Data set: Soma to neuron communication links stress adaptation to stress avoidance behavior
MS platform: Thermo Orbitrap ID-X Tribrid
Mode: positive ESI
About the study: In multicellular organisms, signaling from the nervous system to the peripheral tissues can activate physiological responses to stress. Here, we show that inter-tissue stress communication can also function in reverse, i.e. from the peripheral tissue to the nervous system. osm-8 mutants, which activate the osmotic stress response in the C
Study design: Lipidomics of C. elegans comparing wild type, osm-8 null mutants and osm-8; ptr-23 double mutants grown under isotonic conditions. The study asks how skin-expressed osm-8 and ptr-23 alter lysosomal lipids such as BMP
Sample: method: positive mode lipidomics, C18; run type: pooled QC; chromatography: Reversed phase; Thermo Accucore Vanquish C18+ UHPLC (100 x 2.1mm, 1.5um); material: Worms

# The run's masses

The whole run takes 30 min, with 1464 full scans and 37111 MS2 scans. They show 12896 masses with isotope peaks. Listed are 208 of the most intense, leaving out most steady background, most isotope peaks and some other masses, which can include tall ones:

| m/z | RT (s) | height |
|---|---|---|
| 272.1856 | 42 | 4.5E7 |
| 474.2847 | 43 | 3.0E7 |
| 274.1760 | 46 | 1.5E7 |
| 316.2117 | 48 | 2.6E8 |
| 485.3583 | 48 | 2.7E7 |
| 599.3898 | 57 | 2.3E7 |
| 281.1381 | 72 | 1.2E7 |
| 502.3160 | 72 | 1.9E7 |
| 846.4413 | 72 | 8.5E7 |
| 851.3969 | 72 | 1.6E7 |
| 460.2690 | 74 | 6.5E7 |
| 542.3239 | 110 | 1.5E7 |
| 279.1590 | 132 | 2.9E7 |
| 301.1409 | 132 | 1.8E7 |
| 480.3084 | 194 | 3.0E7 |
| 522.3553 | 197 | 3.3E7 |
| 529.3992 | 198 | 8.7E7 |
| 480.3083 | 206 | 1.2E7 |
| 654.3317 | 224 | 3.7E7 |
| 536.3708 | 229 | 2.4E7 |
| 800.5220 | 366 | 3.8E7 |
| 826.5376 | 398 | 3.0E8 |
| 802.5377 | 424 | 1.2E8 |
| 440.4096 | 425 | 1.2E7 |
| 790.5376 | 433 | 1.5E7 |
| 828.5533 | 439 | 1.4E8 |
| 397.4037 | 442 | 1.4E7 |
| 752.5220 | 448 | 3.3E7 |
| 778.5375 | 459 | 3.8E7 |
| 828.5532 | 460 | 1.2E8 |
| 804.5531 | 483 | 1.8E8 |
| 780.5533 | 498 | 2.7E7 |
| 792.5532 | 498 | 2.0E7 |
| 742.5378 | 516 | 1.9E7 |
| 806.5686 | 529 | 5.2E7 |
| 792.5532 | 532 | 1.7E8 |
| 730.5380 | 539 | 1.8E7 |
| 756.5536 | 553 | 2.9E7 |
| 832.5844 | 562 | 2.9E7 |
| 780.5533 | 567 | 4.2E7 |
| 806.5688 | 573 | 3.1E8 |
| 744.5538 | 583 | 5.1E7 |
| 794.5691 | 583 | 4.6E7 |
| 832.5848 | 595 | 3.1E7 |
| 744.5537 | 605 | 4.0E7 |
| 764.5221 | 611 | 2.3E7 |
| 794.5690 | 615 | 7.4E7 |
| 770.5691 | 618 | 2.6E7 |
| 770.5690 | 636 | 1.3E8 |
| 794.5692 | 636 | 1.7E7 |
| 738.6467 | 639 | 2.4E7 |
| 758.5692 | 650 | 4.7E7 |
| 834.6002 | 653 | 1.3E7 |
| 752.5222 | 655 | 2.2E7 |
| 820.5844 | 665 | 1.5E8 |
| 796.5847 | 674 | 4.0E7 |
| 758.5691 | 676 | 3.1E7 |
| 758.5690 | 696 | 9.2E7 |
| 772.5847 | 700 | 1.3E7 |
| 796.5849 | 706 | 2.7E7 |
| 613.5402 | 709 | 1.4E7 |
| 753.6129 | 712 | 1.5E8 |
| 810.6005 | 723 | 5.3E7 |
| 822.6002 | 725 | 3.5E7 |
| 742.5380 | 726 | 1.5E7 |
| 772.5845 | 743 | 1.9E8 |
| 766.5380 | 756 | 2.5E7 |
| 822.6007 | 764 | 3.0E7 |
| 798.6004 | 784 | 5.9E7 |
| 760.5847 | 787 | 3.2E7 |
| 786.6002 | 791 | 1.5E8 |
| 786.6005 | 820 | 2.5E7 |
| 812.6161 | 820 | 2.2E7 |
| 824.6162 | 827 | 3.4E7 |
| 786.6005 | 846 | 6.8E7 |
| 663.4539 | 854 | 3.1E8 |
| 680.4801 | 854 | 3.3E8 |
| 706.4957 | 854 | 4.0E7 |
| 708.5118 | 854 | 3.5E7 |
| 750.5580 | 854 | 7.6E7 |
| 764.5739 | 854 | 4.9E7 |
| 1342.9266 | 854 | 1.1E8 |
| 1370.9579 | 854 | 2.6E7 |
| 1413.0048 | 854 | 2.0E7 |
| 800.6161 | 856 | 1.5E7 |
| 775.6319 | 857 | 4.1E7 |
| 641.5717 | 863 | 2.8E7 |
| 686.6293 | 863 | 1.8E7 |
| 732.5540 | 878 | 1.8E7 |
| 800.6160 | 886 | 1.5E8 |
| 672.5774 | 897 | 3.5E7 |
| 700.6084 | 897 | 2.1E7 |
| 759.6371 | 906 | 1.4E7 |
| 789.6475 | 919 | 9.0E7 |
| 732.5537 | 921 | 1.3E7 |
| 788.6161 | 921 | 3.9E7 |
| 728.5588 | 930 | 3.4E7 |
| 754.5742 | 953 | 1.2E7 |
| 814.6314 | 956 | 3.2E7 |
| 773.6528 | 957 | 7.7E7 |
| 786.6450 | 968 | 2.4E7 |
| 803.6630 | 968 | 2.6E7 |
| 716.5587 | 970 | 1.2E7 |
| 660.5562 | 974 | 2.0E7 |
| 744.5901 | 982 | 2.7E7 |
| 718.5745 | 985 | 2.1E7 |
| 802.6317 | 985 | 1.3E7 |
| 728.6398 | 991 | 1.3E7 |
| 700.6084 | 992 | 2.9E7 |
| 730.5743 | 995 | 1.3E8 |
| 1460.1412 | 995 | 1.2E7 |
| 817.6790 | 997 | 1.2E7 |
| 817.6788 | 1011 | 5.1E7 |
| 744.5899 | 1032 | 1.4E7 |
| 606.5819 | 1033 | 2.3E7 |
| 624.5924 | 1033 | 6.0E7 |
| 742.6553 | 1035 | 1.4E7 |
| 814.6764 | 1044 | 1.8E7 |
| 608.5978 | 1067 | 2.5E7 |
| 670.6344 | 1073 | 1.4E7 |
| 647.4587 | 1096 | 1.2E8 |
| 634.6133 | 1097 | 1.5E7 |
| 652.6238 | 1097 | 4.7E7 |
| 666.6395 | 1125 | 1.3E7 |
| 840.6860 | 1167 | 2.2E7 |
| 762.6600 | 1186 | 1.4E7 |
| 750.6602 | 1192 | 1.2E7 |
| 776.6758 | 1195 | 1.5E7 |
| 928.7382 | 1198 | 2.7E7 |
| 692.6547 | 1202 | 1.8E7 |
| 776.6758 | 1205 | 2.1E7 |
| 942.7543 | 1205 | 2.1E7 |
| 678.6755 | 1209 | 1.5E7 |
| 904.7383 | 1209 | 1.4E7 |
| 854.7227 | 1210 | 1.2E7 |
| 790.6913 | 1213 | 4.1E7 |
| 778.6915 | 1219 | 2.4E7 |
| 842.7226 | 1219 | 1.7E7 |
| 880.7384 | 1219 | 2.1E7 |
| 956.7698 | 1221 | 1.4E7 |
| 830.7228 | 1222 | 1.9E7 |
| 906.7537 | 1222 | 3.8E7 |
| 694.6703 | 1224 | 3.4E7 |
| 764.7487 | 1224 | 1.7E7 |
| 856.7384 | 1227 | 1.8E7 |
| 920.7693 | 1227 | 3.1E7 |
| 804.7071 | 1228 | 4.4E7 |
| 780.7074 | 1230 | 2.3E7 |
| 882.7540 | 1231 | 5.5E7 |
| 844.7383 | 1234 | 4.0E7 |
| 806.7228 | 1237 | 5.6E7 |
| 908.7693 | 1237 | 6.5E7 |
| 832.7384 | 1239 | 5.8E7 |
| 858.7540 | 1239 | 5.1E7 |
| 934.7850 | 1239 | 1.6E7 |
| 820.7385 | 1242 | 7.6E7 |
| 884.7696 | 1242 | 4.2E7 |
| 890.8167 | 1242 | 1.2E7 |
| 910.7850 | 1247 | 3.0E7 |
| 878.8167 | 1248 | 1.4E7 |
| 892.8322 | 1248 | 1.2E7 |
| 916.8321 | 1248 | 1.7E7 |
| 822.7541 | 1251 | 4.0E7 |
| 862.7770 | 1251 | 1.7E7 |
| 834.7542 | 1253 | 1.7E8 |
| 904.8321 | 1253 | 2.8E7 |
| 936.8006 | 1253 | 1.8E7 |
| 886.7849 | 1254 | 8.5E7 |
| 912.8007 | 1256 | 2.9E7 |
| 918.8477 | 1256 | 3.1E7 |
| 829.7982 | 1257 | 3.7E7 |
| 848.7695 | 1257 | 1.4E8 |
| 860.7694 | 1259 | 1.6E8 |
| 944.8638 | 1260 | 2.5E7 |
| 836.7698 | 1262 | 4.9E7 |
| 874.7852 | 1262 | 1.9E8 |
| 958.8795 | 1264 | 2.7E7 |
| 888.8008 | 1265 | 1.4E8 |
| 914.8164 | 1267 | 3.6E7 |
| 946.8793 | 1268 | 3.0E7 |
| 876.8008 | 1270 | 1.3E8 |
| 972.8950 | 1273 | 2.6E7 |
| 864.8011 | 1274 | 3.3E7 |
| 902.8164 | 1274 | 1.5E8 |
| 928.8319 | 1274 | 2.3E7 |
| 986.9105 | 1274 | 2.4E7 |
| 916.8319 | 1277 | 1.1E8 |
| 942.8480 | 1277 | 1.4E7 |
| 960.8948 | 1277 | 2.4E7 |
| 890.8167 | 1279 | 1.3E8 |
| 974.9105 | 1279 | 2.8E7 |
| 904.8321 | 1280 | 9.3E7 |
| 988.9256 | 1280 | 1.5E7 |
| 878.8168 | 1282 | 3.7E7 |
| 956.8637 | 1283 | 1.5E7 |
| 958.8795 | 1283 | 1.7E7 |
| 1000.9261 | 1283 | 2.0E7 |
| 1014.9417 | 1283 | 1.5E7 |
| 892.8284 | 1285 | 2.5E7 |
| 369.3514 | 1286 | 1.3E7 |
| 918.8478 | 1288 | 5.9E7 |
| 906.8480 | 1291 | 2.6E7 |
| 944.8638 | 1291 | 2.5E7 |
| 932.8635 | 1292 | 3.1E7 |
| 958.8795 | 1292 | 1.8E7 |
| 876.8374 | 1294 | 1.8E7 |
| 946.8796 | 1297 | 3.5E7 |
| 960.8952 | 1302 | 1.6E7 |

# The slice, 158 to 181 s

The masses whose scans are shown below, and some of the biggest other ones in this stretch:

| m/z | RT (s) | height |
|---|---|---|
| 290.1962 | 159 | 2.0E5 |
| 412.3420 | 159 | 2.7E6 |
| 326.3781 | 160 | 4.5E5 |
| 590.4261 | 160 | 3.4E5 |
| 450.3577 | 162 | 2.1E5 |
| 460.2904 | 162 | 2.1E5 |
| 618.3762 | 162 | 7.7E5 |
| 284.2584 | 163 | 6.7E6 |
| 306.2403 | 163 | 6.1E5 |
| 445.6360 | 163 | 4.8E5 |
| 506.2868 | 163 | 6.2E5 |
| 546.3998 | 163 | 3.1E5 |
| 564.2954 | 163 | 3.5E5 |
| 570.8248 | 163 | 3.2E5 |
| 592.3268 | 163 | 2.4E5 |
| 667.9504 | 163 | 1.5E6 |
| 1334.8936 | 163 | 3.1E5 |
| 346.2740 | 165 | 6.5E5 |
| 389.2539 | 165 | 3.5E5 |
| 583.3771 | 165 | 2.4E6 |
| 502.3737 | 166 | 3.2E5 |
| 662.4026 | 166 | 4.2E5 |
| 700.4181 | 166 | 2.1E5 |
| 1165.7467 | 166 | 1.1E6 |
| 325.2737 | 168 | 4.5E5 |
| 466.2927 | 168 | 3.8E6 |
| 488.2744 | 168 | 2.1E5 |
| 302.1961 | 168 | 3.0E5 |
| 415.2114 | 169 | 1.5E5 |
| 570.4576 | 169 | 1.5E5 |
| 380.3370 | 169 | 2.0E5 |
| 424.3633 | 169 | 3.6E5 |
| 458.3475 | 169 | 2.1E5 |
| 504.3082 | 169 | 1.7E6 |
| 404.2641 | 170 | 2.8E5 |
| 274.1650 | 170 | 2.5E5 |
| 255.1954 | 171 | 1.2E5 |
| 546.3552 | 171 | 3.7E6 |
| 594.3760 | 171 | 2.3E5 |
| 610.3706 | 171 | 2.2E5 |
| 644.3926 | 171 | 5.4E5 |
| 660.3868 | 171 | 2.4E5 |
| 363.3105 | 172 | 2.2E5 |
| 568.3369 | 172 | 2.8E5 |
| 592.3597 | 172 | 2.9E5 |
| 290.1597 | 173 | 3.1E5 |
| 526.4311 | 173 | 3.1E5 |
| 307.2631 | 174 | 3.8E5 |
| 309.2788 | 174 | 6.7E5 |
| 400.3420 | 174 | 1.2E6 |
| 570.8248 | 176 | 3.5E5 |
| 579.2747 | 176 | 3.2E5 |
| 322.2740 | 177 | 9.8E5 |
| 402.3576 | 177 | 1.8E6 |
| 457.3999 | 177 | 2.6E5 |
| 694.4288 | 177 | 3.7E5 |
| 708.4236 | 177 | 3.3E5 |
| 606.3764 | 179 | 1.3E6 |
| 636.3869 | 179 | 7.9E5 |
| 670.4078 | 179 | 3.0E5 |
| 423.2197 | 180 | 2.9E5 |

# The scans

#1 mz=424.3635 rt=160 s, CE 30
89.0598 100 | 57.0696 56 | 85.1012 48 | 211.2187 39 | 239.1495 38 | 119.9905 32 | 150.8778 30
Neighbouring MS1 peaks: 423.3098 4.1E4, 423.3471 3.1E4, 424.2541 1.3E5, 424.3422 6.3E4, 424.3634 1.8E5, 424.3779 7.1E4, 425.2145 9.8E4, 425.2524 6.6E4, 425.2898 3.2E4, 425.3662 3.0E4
Tentatively Laureth-5, CCCCCCCCCCCCOCCOCCOCCOCCOCCO or a related isomer (C22H46O6, [M+NH4]+). The spectrum may be mixed.
Peak assignments: 57.0696 = C4H9+; 85.1012 = C6H13+; 239.1495 = C10H23O6+ (loss of C12H27N)

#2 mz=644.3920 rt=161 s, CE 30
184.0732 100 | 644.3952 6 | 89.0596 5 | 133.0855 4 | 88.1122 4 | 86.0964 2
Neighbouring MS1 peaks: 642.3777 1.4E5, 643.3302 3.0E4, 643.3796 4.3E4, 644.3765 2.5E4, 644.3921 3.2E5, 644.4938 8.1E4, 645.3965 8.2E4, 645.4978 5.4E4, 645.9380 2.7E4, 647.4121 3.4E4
Best ion formula, uncertain: C33H59NO9P+. Another ion of the same compound would help confirm this.
Peak assignments: 184.0732 = C5H15NO4P+; 644.3952 = C33H59NO9P+ precursor

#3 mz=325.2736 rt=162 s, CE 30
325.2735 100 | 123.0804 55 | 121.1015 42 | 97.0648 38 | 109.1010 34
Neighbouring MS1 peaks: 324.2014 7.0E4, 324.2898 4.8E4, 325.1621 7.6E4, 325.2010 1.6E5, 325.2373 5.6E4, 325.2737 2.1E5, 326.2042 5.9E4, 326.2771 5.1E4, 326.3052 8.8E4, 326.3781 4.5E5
The ion is C20H37O3+.
Peak assignments: 97.0648 = C6H9O+; 109.1010 = C8H13+; 121.1015 = C9H13+; 123.0804 = C8H11O+; 325.2735 = C20H37O3+ precursor

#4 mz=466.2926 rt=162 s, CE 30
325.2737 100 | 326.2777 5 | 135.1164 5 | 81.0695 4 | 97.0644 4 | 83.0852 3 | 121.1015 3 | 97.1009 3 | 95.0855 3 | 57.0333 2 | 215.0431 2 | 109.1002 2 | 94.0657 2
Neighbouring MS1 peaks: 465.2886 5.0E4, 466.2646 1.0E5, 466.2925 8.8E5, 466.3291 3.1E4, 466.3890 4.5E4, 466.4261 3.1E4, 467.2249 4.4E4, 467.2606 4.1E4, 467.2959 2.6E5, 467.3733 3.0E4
Level 3: LPE 17:1 | C22H44NO7P | [M+H]+.
Peak assignments: 135.1164 = C10H15+; 325.2737 = C20H37O3+ (loss of C2H8NO4P)

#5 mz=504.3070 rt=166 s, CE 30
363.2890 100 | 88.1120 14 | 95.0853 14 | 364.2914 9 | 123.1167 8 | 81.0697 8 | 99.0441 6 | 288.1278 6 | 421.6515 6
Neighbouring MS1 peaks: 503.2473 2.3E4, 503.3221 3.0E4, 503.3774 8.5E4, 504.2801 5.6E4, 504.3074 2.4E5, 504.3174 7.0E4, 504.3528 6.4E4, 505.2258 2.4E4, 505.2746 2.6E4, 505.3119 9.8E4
Level 3: LPE 20:3 | C25H46NO7P | [M+H]+. The chain is known only by its carbons and double bonds.
Peak assignments: 81.0697 = C6H9+; 88.1120 = C5H14N+; 95.0853 = C7H11+; 99.0441 = C5H7O2+; 123.1167 = C9H15+; 363.2890 = C23H39O3+ (loss of C2H8NO4P)

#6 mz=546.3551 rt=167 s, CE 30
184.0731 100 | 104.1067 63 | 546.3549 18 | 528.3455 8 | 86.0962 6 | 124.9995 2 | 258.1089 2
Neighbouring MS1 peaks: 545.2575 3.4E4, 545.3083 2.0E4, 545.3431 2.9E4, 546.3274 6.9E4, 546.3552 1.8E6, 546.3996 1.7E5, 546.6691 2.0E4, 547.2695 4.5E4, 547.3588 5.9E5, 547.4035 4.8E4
Fragments are those of a lysophosphatidylcholine. Mass fits LPC 20:3, C28H52NO7P, as [M+H]+.
Peak assignments: 86.0962 = C5H12N+; 104.1067 = C5H14NO+; 184.0731 = C5H15NO4P+; 528.3455 = C28H51NO6P+ (loss of H2O); 546.3549 = C28H53NO7P+ precursor

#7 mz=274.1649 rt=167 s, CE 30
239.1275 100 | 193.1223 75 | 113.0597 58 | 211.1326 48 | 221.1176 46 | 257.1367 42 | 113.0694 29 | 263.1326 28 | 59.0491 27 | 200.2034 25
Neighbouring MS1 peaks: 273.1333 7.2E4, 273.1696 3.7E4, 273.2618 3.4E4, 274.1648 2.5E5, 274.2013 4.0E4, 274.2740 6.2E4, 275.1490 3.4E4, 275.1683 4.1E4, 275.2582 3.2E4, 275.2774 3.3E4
Likely formula C13H20O5 ([M+NH4]+, ion C13H24NO5+).
Peak assignments: 59.0491 = C3H7O+; 113.0597 = C6H9O2+ (loss of C7H15NO3); 193.1223 = C12H17O2+; 211.1326 = C12H19O3+ (loss of CH5NO2); 221.1176 = C13H17O3+ (loss of 2 H2O + NH3); 239.1275 = C13H19O4+ (loss of H2O + NH3)

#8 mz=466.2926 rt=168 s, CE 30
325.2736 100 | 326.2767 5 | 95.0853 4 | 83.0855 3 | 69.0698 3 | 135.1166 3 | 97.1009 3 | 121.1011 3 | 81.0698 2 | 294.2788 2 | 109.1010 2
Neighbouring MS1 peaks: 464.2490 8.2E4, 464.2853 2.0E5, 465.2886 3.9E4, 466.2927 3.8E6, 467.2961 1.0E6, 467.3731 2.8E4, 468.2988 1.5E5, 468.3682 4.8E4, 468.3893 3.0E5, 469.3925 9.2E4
Lipid: LPE 17:1 (C22H44NO7P, [M+H]+). The chain is known only by its carbons and double bonds.
Peak assignments: 325.2736 = C20H37O3+ (loss of C2H8NO4P)

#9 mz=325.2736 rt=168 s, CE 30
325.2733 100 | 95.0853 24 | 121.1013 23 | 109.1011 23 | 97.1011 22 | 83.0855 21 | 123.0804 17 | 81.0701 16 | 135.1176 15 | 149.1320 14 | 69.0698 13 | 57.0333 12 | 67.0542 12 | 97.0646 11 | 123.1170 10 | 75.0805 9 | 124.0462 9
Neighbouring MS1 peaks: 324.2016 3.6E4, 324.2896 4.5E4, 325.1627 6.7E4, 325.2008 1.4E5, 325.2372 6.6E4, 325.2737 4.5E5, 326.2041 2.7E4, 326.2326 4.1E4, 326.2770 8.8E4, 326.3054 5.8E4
Comes out with scan 4, whose fragments include this mass, so it may be a piece broken off in the ion source. Without that clue: The ion is C20H37O3+.
Peak assignments: 57.0333 = C3H5O+; 67.0542 = C5H7+; 69.0698 = C5H9+; 75.0805 = C4H11O+; 81.0701 = C6H9+; 83.0855 = C6H11+; 95.0853 = C7H11+; 97.0646 = C6H9O+; 97.1011 = C7H13+; 109.1011 = C8H13+; 121.1013 = C9H13+; 123.0804 = C8H11O+; 123.1170 = C9H15+; 135.1176 = C10H15+ (loss of C10H22O3); 149.1320 = C11H17+ (loss of C9H20O3); 325.2733 = C20H37O3+ precursor

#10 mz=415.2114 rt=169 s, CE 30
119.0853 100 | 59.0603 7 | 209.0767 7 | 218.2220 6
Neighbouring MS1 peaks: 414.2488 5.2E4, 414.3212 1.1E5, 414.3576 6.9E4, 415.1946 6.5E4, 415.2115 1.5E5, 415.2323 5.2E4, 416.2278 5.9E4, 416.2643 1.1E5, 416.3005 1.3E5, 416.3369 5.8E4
Best ion formula, uncertain: C24H31O6+. The spectrum may be mixed.
Peak assignments: 119.0853 = C9H11+
Chance of each structure: 26% Schizandrin, COc1cc2c(c(OC)c1OC)-c1c(cc(OC)c(OC)c1OC)CC(C)(O)C(C)C2 as [M+H-H2O]+; 4% Dimethyldibenzylidene sorbitol, Cc1ccc(C2OC3COC(c4ccc(C)c(C)c4)OC3C(C(O)CO)O2)cc1C as [M+H]+; 70% not listed

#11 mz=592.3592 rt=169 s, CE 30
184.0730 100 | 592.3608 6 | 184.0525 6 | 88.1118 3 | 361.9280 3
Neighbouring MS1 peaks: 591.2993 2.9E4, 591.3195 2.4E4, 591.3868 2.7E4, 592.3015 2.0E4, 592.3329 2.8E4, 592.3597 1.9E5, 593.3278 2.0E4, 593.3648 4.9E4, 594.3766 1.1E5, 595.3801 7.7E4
Best ion formula, uncertain: C29H55NO9P+. A better scan would help confirm this.
Peak assignments: 184.0730 = C5H15NO4P+; 592.3608 = C29H55NO9P+ precursor

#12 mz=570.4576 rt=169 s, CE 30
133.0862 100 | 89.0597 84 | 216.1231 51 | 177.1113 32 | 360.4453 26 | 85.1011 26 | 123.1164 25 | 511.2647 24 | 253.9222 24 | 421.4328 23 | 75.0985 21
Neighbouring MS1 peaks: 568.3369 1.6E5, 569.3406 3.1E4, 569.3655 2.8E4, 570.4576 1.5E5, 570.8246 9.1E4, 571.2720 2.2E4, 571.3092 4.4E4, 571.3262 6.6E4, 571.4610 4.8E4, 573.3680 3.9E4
The ion is C29H64NO9+. Class: Organooxygen compounds. A better scan would help confirm this.
Peak assignments: 85.1011 = C6H13+; 89.0597 = C4H9O2+; 123.1164 = C9H15+; 133.0862 = C6H13O3+; 177.1113 = C8H17O4+; 216.1231 = C10H18NO4+

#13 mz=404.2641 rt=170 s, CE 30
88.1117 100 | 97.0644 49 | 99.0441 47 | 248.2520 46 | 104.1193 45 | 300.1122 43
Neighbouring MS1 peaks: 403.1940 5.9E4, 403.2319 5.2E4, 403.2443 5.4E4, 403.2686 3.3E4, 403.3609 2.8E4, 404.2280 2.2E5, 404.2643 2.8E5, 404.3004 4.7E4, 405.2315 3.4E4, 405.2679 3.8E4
Best ion formula, uncertain: C20H38NO7+. A better scan would help confirm this. The spectrum may be mixed.
Peak assignments: 88.1117 = C5H14N+; 97.0644 = C6H9O+; 99.0441 = C5H7O2+

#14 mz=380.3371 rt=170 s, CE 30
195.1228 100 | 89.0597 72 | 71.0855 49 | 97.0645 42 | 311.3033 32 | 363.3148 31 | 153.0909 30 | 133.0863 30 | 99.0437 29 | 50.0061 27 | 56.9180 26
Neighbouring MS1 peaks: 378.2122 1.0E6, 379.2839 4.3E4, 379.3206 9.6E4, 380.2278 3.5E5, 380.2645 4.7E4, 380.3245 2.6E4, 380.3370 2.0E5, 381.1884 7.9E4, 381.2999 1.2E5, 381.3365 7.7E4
[M+NH4]+ of C20H42O5; probably 3,6,9,12-Tetraoxatetracosan-1-ol, CCCCCCCCCCCCOCCOCCOCCOCCO or a near isomer. The spectrum may be mixed.
Peak assignments: 71.0855 = C5H11+; 97.0645 = C6H9O+; 99.0437 = C5H7O2+; 153.0909 = C9H13O2+; 195.1228 = C8H19O5+ (loss of C12H27N)

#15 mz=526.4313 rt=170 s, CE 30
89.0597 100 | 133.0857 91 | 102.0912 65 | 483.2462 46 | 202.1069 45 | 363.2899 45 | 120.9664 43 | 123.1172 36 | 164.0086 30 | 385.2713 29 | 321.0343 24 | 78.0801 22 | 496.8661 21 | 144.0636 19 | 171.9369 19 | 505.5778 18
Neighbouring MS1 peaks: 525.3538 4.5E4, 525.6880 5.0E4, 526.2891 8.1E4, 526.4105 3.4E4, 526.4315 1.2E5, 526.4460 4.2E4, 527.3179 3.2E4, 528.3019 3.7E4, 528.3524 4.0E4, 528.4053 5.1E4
The ion is C27H60NO8+. A better scan would help confirm this. The spectrum may be mixed.
Peak assignments: 123.1172 = C9H15+; 202.1069 = C9H16NO4+

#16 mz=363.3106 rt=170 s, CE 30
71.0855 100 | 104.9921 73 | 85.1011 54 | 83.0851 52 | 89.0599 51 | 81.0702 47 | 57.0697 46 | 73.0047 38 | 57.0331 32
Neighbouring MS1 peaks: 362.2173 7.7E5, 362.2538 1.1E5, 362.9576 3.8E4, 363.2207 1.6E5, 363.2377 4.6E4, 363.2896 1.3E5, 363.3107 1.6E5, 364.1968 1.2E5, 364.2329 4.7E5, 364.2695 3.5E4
Elutes with scan 14, and together they fit one molecule, C20H42O5, as [M+NH4]+ there and [M+H]+ here. So this ion is probably C20H43O5+.
Peak assignments: 57.0331 = C3H5O+; 57.0697 = C4H9+; 71.0855 = C5H11+; 81.0702 = C6H9+; 83.0851 = C6H11+; 85.1011 = C6H13+
Chance of each structure for C20H42O5 [M+H]+: 29% 3,6,9,12-Tetraoxatetracosan-1-ol, CCCCCCCCCCCCOCCOCCOCCOCCO; 9% 3-(2-hydroxy-3-tetradecoxypropoxy)propane-1,2-diol, CCCCCCCCCCCCCCOCC(O)COCC(O)CO; 62% not listed

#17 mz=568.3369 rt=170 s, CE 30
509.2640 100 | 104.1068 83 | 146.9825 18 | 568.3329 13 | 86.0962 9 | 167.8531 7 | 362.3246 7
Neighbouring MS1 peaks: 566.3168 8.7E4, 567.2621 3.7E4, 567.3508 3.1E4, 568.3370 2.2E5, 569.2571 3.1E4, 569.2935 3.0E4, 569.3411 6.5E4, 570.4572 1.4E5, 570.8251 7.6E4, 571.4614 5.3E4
Appears at about the same time as scan 6, and the two masses fit one molecule, C28H52NO7P, as [M+H]+ there and [M+Na]+ here. That would make the ion C28H52NNaO7P+.
Peak assignments: 86.0962 = C5H12N+; 104.1068 = C5H14NO+; 509.2640 = C25H43NaO7P+ (loss of C3H9N); 568.3329 = C28H52NNaO7P+ precursor

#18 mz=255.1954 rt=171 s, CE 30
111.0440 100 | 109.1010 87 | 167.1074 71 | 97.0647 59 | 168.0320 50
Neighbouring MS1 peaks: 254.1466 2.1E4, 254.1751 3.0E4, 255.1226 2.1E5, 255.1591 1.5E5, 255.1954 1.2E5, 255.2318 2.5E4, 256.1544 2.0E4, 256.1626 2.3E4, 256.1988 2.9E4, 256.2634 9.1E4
The ion is C15H27O3+.
Peak assignments: 97.0647 = C6H9O+ (loss of C9H18O2); 109.1010 = C8H13+ (loss of C7H14O3); 111.0440 = C6H7O2+ (loss of C9H20O)
Chance of each structure for C15H26O3 [M+H]+: 9% 2-ethoxy-6-octyl-2H-pyran-5-one, CCCCCCCCC1OC(OCC)C=CC1=O; 4% 4-undecyl-3,6-dioxabicyclo[3.1.0]hexan-2-one, CCCCCCCCCCCC1OC(=O)C2OC12; 87% not listed

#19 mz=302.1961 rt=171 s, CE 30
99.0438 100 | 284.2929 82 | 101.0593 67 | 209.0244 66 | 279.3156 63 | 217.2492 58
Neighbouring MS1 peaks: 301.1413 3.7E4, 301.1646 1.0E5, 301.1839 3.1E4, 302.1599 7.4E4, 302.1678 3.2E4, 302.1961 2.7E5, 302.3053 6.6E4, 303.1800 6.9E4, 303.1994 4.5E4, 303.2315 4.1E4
Best ion formula, uncertain: C15H28NO5+. Some main peaks are unassigned, so the spectrum may be mixed.

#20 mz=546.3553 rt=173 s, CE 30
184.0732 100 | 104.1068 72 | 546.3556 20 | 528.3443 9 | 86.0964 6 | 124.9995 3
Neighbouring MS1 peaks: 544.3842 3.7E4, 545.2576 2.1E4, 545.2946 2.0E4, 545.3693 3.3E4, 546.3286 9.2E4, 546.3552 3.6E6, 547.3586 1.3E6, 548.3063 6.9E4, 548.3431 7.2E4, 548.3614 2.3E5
Fragments are those of a lysophosphatidylcholine. Mass fits LPC 20:3, C28H52NO7P, as [M+H]+.
Peak assignments: 86.0964 = C5H12N+; 104.1068 = C5H14NO+; 184.0732 = C5H15NO4P+; 528.3443 = C28H51NO6P+ (loss of H2O); 546.3556 = C28H53NO7P+ precursor

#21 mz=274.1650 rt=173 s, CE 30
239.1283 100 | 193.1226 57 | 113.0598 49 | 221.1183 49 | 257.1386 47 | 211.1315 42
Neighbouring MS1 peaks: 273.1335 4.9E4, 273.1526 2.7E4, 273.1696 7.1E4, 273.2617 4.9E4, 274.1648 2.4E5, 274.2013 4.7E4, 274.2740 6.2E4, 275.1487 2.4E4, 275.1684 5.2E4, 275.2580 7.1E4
Likely formula C13H20O5 ([M+NH4]+, ion C13H24NO5+).
Peak assignments: 113.0598 = C6H9O2+ (loss of C7H15NO3); 193.1226 = C12H17O2+; 211.1315 = C12H19O3+ (loss of CH5NO2); 239.1283 = C13H19O4+ (loss of H2O + NH3); 257.1386 = C13H21O5+ (loss of NH3)

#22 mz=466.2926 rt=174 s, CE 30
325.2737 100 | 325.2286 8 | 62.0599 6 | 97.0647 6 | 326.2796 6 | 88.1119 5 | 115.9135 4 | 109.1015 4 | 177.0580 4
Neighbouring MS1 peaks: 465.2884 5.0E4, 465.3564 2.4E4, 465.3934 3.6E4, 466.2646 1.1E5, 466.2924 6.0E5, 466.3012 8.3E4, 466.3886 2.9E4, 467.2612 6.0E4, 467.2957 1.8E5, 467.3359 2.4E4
Lipid: LPE 17:1 (C22H44NO7P, [M+H]+).
Peak assignments: 62.0599 = C2H8NO+; 88.1119 = C5H14N+; 97.0647 = C6H9O+; 109.1015 = C8H13+; 325.2737 = C20H37O3+ (loss of C2H8NO4P)

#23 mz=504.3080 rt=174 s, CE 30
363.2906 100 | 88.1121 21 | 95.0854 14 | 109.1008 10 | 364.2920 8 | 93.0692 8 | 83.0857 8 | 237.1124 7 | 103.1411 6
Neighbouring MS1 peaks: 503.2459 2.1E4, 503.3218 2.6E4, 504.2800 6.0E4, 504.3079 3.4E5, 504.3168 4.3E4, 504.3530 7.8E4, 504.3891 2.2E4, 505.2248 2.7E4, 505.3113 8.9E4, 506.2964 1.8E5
lysophosphatidylethanolamine; LPE 20:3; C25H46NO7P; [M+H]+.
Peak assignments: 83.0857 = C6H11+; 88.1121 = C5H14N+; 93.0692 = C7H9+; 95.0854 = C7H11+; 109.1008 = C8H13+; 237.1124 = C13H17O4+

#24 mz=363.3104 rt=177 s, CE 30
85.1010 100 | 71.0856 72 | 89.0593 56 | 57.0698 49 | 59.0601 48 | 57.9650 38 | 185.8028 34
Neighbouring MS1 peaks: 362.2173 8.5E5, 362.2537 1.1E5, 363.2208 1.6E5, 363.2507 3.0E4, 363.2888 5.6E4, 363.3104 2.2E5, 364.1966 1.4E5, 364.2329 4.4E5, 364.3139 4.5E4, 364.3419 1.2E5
Elutes with scan 14, and together they fit one molecule, C20H42O5, as [M+NH4]+ there and [M+H]+ here. That would make the ion C20H43O5+.
Peak assignments: 57.0698 = C4H9+; 71.0856 = C5H11+; 85.1010 = C6H13+
Chance of each structure for C20H42O5 [M+H]+: 15% CCCCCCCCCCOCC(C)OCC(C)OCCOCCO (in silico); 85% not listed

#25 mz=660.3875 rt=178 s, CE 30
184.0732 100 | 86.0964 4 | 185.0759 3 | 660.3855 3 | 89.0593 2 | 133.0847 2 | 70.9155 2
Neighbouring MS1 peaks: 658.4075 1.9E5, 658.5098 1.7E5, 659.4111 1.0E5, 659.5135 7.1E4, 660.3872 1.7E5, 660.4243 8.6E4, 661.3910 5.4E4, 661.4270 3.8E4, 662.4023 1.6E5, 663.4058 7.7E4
The ion is C33H59NO10P+.
Peak assignments: 86.0964 = C5H12N+; 184.0732 = C5H15NO4P+; 660.3855 = C33H59NO10P+ precursor

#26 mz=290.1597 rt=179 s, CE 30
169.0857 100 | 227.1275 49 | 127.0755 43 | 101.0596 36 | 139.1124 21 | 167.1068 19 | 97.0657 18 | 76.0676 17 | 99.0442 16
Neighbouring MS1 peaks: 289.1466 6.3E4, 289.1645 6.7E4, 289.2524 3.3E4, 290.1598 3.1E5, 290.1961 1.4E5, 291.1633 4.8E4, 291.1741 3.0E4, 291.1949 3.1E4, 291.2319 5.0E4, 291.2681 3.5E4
The ion is C13H24NO6+.
Peak assignments: 99.0442 = C5H7O2+ (loss of C8H17NO4); 101.0596 = C5H9O2+ (loss of C8H15NO4); 127.0755 = C7H11O2+ (loss of C6H13NO4); 139.1124 = C9H15O+ (loss of C4H9NO5); 167.1068 = C10H15O2+ (loss of C3H9NO4); 169.0857 = C9H13O3+ (loss of C4H11NO3); 227.1275 = C12H19O4+ (loss of CH5NO2)

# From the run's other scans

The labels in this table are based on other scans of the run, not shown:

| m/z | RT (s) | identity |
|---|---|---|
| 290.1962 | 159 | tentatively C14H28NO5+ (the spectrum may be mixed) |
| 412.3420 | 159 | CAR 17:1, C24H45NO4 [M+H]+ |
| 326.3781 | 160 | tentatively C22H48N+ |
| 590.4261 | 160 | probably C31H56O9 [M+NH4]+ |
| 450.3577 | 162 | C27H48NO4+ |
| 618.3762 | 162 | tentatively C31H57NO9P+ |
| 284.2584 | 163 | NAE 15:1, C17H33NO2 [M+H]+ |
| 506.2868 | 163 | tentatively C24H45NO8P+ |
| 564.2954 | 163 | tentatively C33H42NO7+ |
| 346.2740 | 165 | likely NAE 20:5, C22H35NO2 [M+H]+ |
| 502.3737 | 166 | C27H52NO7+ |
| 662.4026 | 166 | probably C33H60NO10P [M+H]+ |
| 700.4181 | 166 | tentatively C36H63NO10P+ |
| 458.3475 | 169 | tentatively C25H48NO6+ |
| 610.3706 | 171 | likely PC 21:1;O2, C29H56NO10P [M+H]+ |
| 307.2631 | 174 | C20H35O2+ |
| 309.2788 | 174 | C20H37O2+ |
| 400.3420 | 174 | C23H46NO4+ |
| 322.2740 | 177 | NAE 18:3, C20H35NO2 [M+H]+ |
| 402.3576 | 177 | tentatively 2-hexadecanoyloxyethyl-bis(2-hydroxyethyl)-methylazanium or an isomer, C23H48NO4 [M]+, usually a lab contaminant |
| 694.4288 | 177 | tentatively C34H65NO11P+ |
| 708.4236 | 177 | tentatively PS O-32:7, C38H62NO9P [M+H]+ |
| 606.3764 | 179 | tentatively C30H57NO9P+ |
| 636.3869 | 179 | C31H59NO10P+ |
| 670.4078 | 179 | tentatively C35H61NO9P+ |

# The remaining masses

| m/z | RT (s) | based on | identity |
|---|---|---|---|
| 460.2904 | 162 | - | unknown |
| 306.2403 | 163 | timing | probably [M+Na]+ of the molecule that gives 284.2584 (NAE 15:1) |
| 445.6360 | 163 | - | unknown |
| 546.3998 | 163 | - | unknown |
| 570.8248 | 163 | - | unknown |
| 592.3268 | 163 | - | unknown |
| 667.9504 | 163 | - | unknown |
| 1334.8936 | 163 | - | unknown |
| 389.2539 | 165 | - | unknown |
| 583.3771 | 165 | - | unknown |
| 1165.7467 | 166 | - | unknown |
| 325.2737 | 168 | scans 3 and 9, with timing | C20H37O3+, probably an in-source fragment of the molecule that gives 466.2927 (LPE 17:1) |
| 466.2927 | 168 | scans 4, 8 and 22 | LPE 17:1, C22H44NO7P [M+H]+ |
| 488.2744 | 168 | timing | probably [M+Na]+ of the molecule that gives 466.2927 (LPE 17:1) |
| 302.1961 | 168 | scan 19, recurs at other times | tentatively C15H28NO5+ (the spectrum may be mixed) (perhaps background, or a peak's tail) |
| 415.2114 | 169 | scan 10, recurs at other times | tentatively C24H31O6+ (the spectrum may be mixed) (perhaps background, or a peak's tail) |
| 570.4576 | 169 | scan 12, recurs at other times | probably C29H64NO9+ (perhaps background, or a peak's tail) |
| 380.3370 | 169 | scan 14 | likely 3,6,9,12-Tetraoxatetracosan-1-ol or an isomer, C20H42O5 [M+NH4]+ (the spectrum may be mixed), usually a lab contaminant |
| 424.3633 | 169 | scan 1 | tentatively Laureth-5 or an isomer, C22H46O6 [M+NH4]+ (the spectrum may be mixed), usually a lab contaminant |
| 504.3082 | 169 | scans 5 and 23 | LPE 20:3, C25H46NO7P [M+H]+ |
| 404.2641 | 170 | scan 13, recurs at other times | tentatively C20H38NO7+ (the spectrum may be mixed) (perhaps background, or a peak's tail) |
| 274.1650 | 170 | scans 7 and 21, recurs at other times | probably C13H20O5 [M+NH4]+ (perhaps background, or a peak's tail) |
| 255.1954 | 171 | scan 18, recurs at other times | C15H27O3+ (perhaps background, or a peak's tail) |
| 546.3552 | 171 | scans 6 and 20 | LPC 20:3, C28H52NO7P [M+H]+ |
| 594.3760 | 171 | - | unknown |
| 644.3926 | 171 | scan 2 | tentatively C33H59NO9P+ |
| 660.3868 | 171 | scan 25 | C33H59NO10P+ |
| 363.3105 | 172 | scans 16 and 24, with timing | probably [M+H]+ of the molecule that gives 380.3370 (likely 3,6,9,12-Tetraoxatetracosan-1-ol or an isomer), usually a lab contaminant |
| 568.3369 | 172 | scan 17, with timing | probably [M+Na]+ of the molecule that gives 546.3552 (LPC 20:3) |
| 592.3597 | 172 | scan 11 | tentatively C29H55NO9P+ |
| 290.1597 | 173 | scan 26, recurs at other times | C13H24NO6+ (perhaps background, or a peak's tail) |
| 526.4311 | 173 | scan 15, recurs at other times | probably C27H60NO8+ (the spectrum may be mixed) (perhaps background, or a peak's tail) |
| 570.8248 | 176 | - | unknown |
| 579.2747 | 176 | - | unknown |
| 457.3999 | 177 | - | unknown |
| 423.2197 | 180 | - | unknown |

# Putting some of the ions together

- At 163 s, 2 masses probably come from one molecule, NAE 15:1 (C17H33NO2): 284.2584 [M+H]+ and 306.2403 [M+Na]+.
- At 168 s, 3 masses probably come from one molecule, LPE 17:1 (C22H44NO7P): 466.2927 [M+H]+, 488.2744 [M+Na]+ and 325.2737 fragment.
- At 169 s, 2 masses probably come from one molecule, likely 3,6,9,12-Tetraoxatetracosan-1-ol or an isomer (C20H42O5), usually a lab contaminant: 380.3370 [M+NH4]+ and 363.3105 [M+H]+.
- At 171 s, 2 masses probably come from one molecule, LPC 20:3 (C28H52NO7P): 546.3552 [M+H]+ and 568.3369 [M+Na]+.